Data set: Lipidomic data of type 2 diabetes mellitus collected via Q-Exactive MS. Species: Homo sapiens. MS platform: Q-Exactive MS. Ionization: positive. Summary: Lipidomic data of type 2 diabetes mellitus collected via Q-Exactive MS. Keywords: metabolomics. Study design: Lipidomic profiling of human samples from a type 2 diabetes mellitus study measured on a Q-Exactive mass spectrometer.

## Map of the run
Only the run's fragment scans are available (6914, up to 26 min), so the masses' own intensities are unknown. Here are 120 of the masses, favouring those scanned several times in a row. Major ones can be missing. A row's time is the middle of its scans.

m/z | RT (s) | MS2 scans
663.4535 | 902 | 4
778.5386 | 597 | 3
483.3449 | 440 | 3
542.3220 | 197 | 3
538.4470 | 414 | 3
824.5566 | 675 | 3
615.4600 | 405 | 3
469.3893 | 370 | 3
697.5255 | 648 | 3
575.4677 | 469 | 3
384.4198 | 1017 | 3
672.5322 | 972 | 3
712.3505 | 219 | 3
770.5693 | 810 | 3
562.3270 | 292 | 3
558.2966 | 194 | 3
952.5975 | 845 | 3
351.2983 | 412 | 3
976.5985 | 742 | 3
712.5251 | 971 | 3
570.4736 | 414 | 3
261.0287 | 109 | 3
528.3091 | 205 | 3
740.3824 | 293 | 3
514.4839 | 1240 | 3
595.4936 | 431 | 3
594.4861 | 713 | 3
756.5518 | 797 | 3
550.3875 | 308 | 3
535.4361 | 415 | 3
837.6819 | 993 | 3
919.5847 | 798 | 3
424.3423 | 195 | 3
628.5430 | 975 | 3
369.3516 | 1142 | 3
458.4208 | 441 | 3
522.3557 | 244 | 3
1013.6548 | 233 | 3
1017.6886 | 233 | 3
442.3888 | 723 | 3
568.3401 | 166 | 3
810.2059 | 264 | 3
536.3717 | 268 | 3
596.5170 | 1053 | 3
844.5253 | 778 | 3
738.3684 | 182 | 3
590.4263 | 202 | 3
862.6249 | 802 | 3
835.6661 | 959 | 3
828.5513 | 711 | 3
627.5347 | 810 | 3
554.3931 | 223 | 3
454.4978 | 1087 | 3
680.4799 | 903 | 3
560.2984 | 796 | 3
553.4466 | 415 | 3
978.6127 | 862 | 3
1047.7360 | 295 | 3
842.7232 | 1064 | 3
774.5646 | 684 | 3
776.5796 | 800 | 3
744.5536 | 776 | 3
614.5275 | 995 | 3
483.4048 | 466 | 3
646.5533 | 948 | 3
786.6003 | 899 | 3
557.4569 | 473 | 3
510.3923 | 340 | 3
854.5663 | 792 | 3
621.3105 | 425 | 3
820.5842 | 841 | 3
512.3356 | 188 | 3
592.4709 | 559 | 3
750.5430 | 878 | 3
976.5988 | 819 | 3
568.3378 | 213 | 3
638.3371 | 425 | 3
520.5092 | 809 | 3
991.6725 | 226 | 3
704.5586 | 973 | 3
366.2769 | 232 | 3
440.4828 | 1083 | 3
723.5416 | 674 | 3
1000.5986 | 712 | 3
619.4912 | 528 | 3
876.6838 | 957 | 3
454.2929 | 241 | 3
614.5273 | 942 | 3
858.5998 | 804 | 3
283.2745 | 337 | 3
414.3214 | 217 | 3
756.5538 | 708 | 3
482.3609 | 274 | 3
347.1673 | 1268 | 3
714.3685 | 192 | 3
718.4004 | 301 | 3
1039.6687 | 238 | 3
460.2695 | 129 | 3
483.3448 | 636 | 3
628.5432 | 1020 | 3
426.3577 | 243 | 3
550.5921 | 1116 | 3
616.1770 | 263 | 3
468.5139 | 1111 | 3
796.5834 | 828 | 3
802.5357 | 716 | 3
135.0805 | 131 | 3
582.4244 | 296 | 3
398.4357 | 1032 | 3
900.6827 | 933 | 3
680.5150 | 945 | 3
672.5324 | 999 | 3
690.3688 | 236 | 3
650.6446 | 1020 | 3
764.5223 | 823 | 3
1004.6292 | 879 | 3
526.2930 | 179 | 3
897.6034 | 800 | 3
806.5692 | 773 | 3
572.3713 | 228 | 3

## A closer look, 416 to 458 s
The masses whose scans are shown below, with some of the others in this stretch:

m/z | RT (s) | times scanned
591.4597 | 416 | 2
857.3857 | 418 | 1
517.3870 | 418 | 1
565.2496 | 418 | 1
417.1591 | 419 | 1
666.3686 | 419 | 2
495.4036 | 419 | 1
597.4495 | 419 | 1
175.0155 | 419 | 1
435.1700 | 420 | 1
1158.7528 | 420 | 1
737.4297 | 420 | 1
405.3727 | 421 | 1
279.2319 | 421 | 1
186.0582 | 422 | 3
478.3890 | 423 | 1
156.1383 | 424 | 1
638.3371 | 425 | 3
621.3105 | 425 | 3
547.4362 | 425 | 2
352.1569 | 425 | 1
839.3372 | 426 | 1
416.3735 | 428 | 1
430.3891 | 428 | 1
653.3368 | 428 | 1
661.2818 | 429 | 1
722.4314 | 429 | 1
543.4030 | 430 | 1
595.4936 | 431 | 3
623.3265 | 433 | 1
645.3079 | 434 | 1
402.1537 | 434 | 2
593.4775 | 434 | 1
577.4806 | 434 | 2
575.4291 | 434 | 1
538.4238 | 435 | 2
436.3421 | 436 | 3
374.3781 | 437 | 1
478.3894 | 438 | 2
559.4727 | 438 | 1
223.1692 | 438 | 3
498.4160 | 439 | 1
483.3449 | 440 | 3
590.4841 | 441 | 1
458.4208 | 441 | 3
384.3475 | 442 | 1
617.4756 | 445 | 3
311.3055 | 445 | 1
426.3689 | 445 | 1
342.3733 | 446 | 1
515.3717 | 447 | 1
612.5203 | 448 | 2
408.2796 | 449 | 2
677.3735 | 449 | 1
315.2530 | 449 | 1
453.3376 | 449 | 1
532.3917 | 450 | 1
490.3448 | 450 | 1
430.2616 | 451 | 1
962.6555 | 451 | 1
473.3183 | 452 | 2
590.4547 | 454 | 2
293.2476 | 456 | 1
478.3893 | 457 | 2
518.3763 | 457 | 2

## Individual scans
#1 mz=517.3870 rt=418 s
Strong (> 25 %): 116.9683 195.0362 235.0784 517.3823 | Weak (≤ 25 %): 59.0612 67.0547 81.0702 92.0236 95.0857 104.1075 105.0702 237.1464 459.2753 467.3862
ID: By mass alone: 105.0702 C8H9+, 104.1075 C5H14NO+, 95.0857 C7H11+, 81.0702 C6H9+. No formula scored well. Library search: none.

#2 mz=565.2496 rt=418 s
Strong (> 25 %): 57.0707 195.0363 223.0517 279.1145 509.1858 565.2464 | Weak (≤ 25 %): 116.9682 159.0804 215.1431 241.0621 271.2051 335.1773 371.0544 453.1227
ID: Ion formula probably C29H43O7P2+.
Assigned peaks: m/z 565.2464 C29H43O7P2+ (precursor) | m/z 509.1858 C25H35O7P2+ (C4H8 lost) | m/z 453.1227 C21H27O7P2+ (C8H16 lost) | m/z 335.1773 C19H28O3P+ | m/z 279.1145 C15H20O3P+ | m/z 223.0517 C11H12O3P+ | m/z 215.1431 C15H19O+ | m/z 159.0804 C11H11O+ | m/z 57.0707 C4H9+

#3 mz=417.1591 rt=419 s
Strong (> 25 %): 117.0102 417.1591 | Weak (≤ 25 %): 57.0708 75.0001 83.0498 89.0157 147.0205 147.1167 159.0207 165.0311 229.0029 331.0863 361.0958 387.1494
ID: Tentatively CC(C)(C)c1ccc(OP2OCC3(COP(O)OC3)CO2)c(C(C)(C)C)c1 or a related isomer (C19H30O6P2, [M+H]+).
Ranked candidates for C19H30O6P2 [M+H]+: CC(C)(C)c1ccc(OP2OCC3(COP(O)OC3)CO2)c(C(C)(C)C)c1, p=0.42 | CCCCOP1OCC2(CO1)COP(Oc1ccc(C(C)(C)C)cc1)OC2 (in silico), p=0.03 | other, p=0.55
Assigned peaks: m/z 417.1591 C19H31O6P2+ (precursor) | m/z 387.1494 C18H29O5P2+ (CH2O lost) | m/z 229.0029 C5H11O6P2+ (C14H20 lost) | m/z 147.1167 C11H15+ | m/z 147.0205 C5H8O3P+ | m/z 83.0498 C5H7O+ | m/z 57.0708 C4H9+

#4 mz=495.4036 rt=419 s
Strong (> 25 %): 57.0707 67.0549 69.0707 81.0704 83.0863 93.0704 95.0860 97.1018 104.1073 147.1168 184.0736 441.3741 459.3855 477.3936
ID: Neutral losses: H2O to 477.3936, 3 H2O to 441.3741. By mass alone: 147.1168 C11H15+, 104.1073 C5H14NO+, 97.1018 C7H13+, 95.0860 C7H11+, 93.0704 C7H9+, 83.0863 C6H11+, 81.0704 C6H9+, 69.0707 C5H9+, 67.0549 C5H7+. Often a marker: 104.1073 (choline); isomers are possible. No formula scored well. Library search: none.

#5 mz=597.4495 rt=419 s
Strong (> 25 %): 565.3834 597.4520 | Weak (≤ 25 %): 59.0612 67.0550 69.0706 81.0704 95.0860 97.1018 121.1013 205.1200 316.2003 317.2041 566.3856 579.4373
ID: Ion formula probably C36H62NaO5+. Another ion of the same compound would help confirm this.

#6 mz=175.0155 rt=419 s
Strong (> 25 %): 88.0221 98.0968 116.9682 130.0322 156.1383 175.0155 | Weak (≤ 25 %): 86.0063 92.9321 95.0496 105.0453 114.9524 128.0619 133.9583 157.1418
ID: Ion formula probably C6H8O4P+. The call may need more than this one scan. Some main peaks are unassigned, so the spectrum may be mixed.

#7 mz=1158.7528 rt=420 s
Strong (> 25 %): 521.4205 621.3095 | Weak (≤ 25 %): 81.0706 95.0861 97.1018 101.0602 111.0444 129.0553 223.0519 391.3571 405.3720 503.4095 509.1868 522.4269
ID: By mass alone: 129.0553 C6H9O3+, 111.0444 C6H7O2+, 101.0602 C5H9O2+, 97.1018 C7H13+, 95.0861 C7H11+, 81.0706 C6H9+. No formula scored well. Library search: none.

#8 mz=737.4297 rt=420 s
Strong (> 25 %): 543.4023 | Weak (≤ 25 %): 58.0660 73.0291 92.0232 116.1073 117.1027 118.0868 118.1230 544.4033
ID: By mass alone: 118.0868 C5H12NO2+, 117.1027 C5H13N2O+, 116.1073 C6H14NO+. No formula scored well. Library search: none.

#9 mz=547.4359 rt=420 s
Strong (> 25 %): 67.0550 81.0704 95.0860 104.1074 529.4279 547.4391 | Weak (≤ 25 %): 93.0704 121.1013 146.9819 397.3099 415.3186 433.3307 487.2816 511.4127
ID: Neutral losses: H2O to 529.4279. By mass alone: 121.1013 C9H13+, 104.1074 C5H14NO+, 95.0860 C7H11+, 93.0704 C7H9+, 81.0704 C6H9+, 67.0550 C5H7+. Often a marker: 104.1074 (choline); isomers are possible. No formula scored well. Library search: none.

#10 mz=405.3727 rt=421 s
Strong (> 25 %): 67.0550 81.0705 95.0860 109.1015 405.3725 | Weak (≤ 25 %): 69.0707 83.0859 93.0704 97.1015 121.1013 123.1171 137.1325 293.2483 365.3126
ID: Composition C27H49O2+; not identified further.
Assigned peaks: m/z 405.3725 C27H49O2+ (precursor) | m/z 293.2483 C19H33O2+ (C8H16 lost) | m/z 137.1325 C10H17+ | m/z 123.1171 C9H15+ | m/z 121.1013 C9H13+ | m/z 109.1015 C8H13+ | m/z 97.1015 C7H13+ | m/z 95.0860 C7H11+ | m/z 93.0704 C7H9+ | m/z 83.0859 C6H11+ | m/z 81.0705 C6H9+ | m/z 69.0707 C5H9+ | m/z 67.0550 C5H7+

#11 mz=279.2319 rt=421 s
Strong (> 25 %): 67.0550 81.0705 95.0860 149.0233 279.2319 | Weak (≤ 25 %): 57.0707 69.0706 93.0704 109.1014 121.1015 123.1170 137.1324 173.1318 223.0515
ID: Composition C18H31O2+; not identified further.
Assigned peaks: m/z 279.2319 C18H31O2+ (precursor) | m/z 137.1324 C10H17+ (C8H14O2 lost) | m/z 123.1170 C9H15+ (C9H16O2 lost) | m/z 121.1015 C9H13+ (C9H18O2 lost) | m/z 109.1014 C8H13+ (C10H18O2 lost) | m/z 95.0860 C7H11+ (C11H20O2 lost) | m/z 93.0704 C7H9+ (C11H22O2 lost) | m/z 81.0705 C6H9+ (C12H22O2 lost) | m/z 69.0706 C5H9+ | m/z 67.0550 C5H7+ | m/z 57.0707 C4H9+

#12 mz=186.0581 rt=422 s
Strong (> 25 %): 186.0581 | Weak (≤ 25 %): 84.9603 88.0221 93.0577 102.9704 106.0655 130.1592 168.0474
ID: Ion formula probably C8H12NO2S+.
Assigned peaks: m/z 186.0581 C8H12NO2S+ (precursor) | m/z 168.0474 C8H10NOS+ (H2O lost) | m/z 106.0655 C7H8N+ (CH4O2S lost) | m/z 93.0577 C6H7N+• | m/z 88.0221 C3H6NS+ (C5H6O2 lost)

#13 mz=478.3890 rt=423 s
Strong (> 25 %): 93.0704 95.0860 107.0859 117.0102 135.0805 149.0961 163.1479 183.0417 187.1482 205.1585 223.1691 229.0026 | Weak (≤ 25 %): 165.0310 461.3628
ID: Ion formula probably C29H52NO4+.
Assigned peaks: m/z 461.3628 C29H49O4+ (NH3 lost) | m/z 223.1691 C14H23O2+ | m/z 205.1585 C14H21O+ | m/z 187.1482 C14H19+ | m/z 163.1479 C12H19+ | m/z 149.0961 C10H13O+ | m/z 135.0805 C9H11O+ | m/z 107.0859 C8H11+ | m/z 95.0860 C7H11+ | m/z 93.0704 C7H9+

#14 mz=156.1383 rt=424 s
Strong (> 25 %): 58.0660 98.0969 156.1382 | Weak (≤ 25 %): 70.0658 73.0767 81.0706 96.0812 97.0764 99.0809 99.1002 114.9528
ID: [M+H]+ of C9H17NO; best candidate, uncertain: Triacetonamine, CC1(C)CC(=O)CC(C)(C)N1.
Ranked candidates for C9H17NO [M+H]+: Triacetonamine, CC1(C)CC(=O)CC(C)(C)N1, p=0.66 | other, p=0.34
Assigned peaks: m/z 156.1382 C9H18NO+ (precursor) | m/z 99.0809 C6H11O+ (C3H7N lost) | m/z 98.0969 C6H12N+ (C3H6O lost) | m/z 96.0812 C6H10N+ (C3H8O lost) | m/z 81.0706 C6H9+ (C3H9NO lost) | m/z 70.0658 C4H8N+ (C5H10O lost) | m/z 58.0660 C3H8N+ (C6H10O lost)

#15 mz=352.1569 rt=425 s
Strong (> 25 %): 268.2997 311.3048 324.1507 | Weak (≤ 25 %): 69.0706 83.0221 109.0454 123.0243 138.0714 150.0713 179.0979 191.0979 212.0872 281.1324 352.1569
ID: By mass alone: 69.0706 C5H9+. No formula scored well. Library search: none.

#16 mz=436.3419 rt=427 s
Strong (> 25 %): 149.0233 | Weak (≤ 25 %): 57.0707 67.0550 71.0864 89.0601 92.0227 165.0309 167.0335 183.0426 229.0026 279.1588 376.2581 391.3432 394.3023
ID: Likely formula C26H42O4 ([M+NH4]+, ion C26H46NO4+). Likely class: Benzene and substituted derivatives.
Ranked candidates for C26H42O4 [M+NH4]+: Dinonyl phthalate, CCCCCCCCCOC(=O)c1ccccc1C(=O)OCCCCCCCCC, p=0.11 | Octyl decyl phthalate, CCCCCCCCCCOC(=O)c1ccccc1C(=O)OCCCCCCCC, p=0.05 | 1-O-heptyl 2-O-undecyl benzene-1,2-dicarboxylate, CCCCCCCCCCCOC(=O)c1ccccc1C(=O)OCCCCCCC, p=0.04 | bis(2-ethylheptyl) benzene-1,2-dicarboxylate, CCCCCC(CC)COC(=O)c1ccccc1C(=O)OCC(CC)CCCCC, p=0.03 | other, p=0.77
Assigned peaks: m/z 167.0335 C8H7O4+ | m/z 149.0233 C8H5O3+ | m/z 71.0864 C5H11+ | m/z 57.0707 C4H9+

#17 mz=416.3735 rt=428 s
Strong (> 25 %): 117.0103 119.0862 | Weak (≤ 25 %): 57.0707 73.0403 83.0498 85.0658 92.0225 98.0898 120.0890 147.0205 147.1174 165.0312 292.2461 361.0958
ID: Ion formula probably C24H50NO4+. This scan alone may not settle the call. Some main peaks are unassigned, so the spectrum may be mixed.

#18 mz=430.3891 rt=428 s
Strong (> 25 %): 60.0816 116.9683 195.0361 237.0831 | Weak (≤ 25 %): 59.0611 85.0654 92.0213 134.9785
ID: Ion formula probably C25H52NO4+. Some main peaks are unassigned, so the spectrum may be mixed.

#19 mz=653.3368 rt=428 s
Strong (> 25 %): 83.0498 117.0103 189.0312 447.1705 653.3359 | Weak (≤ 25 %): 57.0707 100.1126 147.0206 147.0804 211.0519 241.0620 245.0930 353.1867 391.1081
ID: By mass alone: 100.1126 C6H14N+, 83.0498 C5H7O+. No formula scored well. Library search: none.

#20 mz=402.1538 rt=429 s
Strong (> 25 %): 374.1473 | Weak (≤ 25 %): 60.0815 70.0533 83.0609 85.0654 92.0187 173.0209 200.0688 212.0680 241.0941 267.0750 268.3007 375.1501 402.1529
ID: By mass alone: 85.0654 C5H9O+, 83.0609 C4H7N2+, 60.0815 C3H10N+. No formula scored well. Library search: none.

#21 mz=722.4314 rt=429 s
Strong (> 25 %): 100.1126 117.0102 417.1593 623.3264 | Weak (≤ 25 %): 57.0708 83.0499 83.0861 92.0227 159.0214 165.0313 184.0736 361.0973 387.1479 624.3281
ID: By mass alone: 100.1126 C6H14N+, 83.0861 C6H11+, 83.0499 C5H7O+. No formula scored well. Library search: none.

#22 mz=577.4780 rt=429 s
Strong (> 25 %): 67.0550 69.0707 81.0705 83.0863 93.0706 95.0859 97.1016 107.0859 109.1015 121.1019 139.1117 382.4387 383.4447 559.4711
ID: Level 4: C31H65N2O7+.
Assigned peaks: m/z 559.4711 C31H63N2O6+ (H2O lost) | m/z 139.1117 C9H15O+ | m/z 121.1019 C9H13+ | m/z 109.1015 C8H13+ | m/z 107.0859 C8H11+ | m/z 97.1016 C7H13+ | m/z 95.0859 C7H11+ | m/z 93.0706 C7H9+ | m/z 83.0863 C6H11+ | m/z 81.0705 C6H9+ | m/z 69.0707 C5H9+ | m/z 67.0550 C5H7+

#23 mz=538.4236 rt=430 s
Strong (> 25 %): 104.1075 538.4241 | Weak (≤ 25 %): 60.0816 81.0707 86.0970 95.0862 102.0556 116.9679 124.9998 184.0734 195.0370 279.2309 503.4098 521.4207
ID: Likely formula C28H60NO6P ([M+H]+, ion C28H61NO6P+).
Assigned peaks: m/z 538.4241 C28H61NO6P+ (precursor) | m/z 184.0734 C5H15NO4P+ | m/z 124.9998 C2H6O4P+ | m/z 104.1075 C5H14NO+ | m/z 102.0556 C4H8NO2+ | m/z 95.0862 C7H11+ | m/z 86.0970 C5H12N+ | m/z 81.0707 C6H9+ | m/z 60.0816 C3H10N+

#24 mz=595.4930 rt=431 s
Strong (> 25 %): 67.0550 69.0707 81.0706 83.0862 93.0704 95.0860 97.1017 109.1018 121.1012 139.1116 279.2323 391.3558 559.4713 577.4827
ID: Ion formula probably C36H67O6+.
Assigned peaks: m/z 577.4827 C36H65O5+ (H2O lost) | m/z 279.2323 C18H31O2+ | m/z 139.1116 C9H15O+ | m/z 121.1012 C9H13+ | m/z 109.1018 C8H13+ | m/z 97.1017 C7H13+ | m/z 95.0860 C7H11+ | m/z 93.0704 C7H9+ | m/z 83.0862 C6H11+ | m/z 81.0706 C6H9+ | m/z 69.0707 C5H9+ | m/z 67.0550 C5H7+

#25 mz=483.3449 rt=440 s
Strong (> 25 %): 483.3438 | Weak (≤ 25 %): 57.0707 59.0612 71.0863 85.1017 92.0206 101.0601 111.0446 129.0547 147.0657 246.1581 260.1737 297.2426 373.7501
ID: Composition C29H48NaO4+; not identified further. Another ion of the same compound would help confirm this.
Assigned peaks: m/z 483.3438 C29H48NaO4+ (precursor) | m/z 297.2426 C18H33O3+ (C11H15NaO lost) | m/z 147.0657 C6H11O4+ | m/z 129.0547 C6H9O3+ | m/z 111.0446 C6H7O2+ | m/z 101.0601 C5H9O2+ | m/z 85.1017 C6H13+ | m/z 71.0863 C5H11+ | m/z 57.0707 C4H9+

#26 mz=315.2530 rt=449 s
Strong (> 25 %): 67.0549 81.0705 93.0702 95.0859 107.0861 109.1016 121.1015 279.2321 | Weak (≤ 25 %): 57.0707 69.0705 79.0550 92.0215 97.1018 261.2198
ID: Composition C18H35O4+; not identified further.
Assigned peaks: m/z 279.2321 C18H31O2+ (2 H2O lost) | m/z 121.1015 C9H13+ | m/z 109.1016 C8H13+ | m/z 107.0861 C8H11+ | m/z 97.1018 C7H13+ | m/z 95.0859 C7H11+ | m/z 93.0702 C7H9+ | m/z 81.0705 C6H9+ | m/z 79.0550 C6H7+ | m/z 69.0705 C5H9+ | m/z 67.0549 C5H7+ | m/z 57.0707 C4H9+

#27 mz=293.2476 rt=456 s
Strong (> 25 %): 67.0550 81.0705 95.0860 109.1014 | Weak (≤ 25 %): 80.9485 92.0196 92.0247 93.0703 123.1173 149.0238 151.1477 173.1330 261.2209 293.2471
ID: Composition C19H33O2+; not identified further.
Assigned peaks: m/z 293.2471 C19H33O2+ (precursor) | m/z 151.1477 C11H19+ (C8H14O2 lost) | m/z 123.1173 C9H15+ (C10H18O2 lost) | m/z 109.1014 C8H13+ (C11H20O2 lost) | m/z 95.0860 C7H11+ (C12H22O2 lost) | m/z 93.0703 C7H9+ | m/z 81.0705 C6H9+ | m/z 67.0550 C5H7+

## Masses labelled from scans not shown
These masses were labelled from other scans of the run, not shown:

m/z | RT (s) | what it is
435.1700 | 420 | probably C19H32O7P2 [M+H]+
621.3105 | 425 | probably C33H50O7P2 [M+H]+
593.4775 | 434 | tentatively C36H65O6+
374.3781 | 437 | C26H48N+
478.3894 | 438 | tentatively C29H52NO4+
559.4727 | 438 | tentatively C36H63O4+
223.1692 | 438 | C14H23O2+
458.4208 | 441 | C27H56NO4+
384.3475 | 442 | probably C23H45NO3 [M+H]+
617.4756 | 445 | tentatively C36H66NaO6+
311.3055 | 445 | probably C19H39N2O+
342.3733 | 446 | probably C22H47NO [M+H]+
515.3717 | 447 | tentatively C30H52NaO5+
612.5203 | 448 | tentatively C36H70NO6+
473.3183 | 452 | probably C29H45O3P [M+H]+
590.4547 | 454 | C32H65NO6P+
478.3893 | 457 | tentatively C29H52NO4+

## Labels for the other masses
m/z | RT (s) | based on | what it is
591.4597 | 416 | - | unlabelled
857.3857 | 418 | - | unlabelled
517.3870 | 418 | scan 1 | unlabelled
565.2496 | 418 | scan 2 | tentatively C29H43O7P2+
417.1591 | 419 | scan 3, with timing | tentatively CC(C)(C)c1ccc(OP2OCC3(COP(O)OC3)CO2)c(C(C)(C)C)c1 or an isomer, C19H30O6P2 [M+H]+, usually a lab contaminant, though it may just be [M+H-H2O]+ of the molecule that gives 435.1700 (C19H32O7P2)
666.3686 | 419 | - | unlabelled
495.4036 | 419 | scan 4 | unlabelled
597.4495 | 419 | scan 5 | tentatively C36H62NaO5+
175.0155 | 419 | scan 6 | tentatively C6H8O4P+ (the spectrum may be mixed)
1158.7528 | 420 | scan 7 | unlabelled
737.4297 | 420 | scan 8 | unlabelled
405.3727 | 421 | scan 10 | C27H49O2+
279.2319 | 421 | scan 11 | C18H31O2+
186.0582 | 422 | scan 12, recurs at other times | tentatively C8H12NO2S+ (perhaps background, or a peak's tail)
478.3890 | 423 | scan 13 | tentatively C29H52NO4+
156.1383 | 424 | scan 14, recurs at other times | tentatively Triacetonamine, C9H17NO [M+H]+, usually a lab contaminant (perhaps background, or a peak's tail)
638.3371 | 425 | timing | probably [M+NH4]+ of the molecule that gives 621.3105 (C33H50O7P2)
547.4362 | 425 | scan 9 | unlabelled
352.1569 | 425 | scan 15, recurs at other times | unlabelled (perhaps background, or a peak's tail)
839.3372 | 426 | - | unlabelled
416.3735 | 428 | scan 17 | tentatively C24H50NO4+ (the spectrum may be mixed)
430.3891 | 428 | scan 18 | tentatively C25H52NO4+ (the spectrum may be mixed)
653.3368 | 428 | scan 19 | unlabelled
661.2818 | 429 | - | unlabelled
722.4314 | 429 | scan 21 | unlabelled
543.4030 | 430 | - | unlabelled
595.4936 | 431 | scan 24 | tentatively C36H67O6+
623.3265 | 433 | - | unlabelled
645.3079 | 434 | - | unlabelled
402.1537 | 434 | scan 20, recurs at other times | unlabelled (perhaps background, or a peak's tail)
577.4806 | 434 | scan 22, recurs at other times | C31H65N2O7+ (perhaps background, or a peak's tail)
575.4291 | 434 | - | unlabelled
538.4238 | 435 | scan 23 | probably C28H60NO6P [M+H]+
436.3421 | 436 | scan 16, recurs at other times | probably C26H42O4 [M+NH4]+ (perhaps background, or a peak's tail)
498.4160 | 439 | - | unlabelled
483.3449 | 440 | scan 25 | probably C29H48NaO4+
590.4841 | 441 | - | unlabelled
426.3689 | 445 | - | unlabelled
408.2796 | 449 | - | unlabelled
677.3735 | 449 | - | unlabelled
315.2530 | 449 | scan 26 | C18H35O4+
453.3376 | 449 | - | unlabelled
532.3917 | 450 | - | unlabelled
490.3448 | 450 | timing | probably [M+NH4]+ of the molecule that gives 473.3183 (C29H45O3P)
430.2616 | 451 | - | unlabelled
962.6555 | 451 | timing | probably [2M+NH4]+ of the molecule that gives 473.3183 (C29H45O3P)
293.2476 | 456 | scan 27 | C19H33O2+
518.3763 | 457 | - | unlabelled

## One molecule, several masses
- At 425 s, 2 masses probably come from one molecule, C33H50O7P2: 621.3105 [M+H]+ and 638.3371 [M+NH4]+.
- At 452 s, 3 masses probably come from one molecule, C29H45O3P: 473.3183 [M+H]+, 490.3448 [M+NH4]+ and 962.6555 [2M+NH4]+.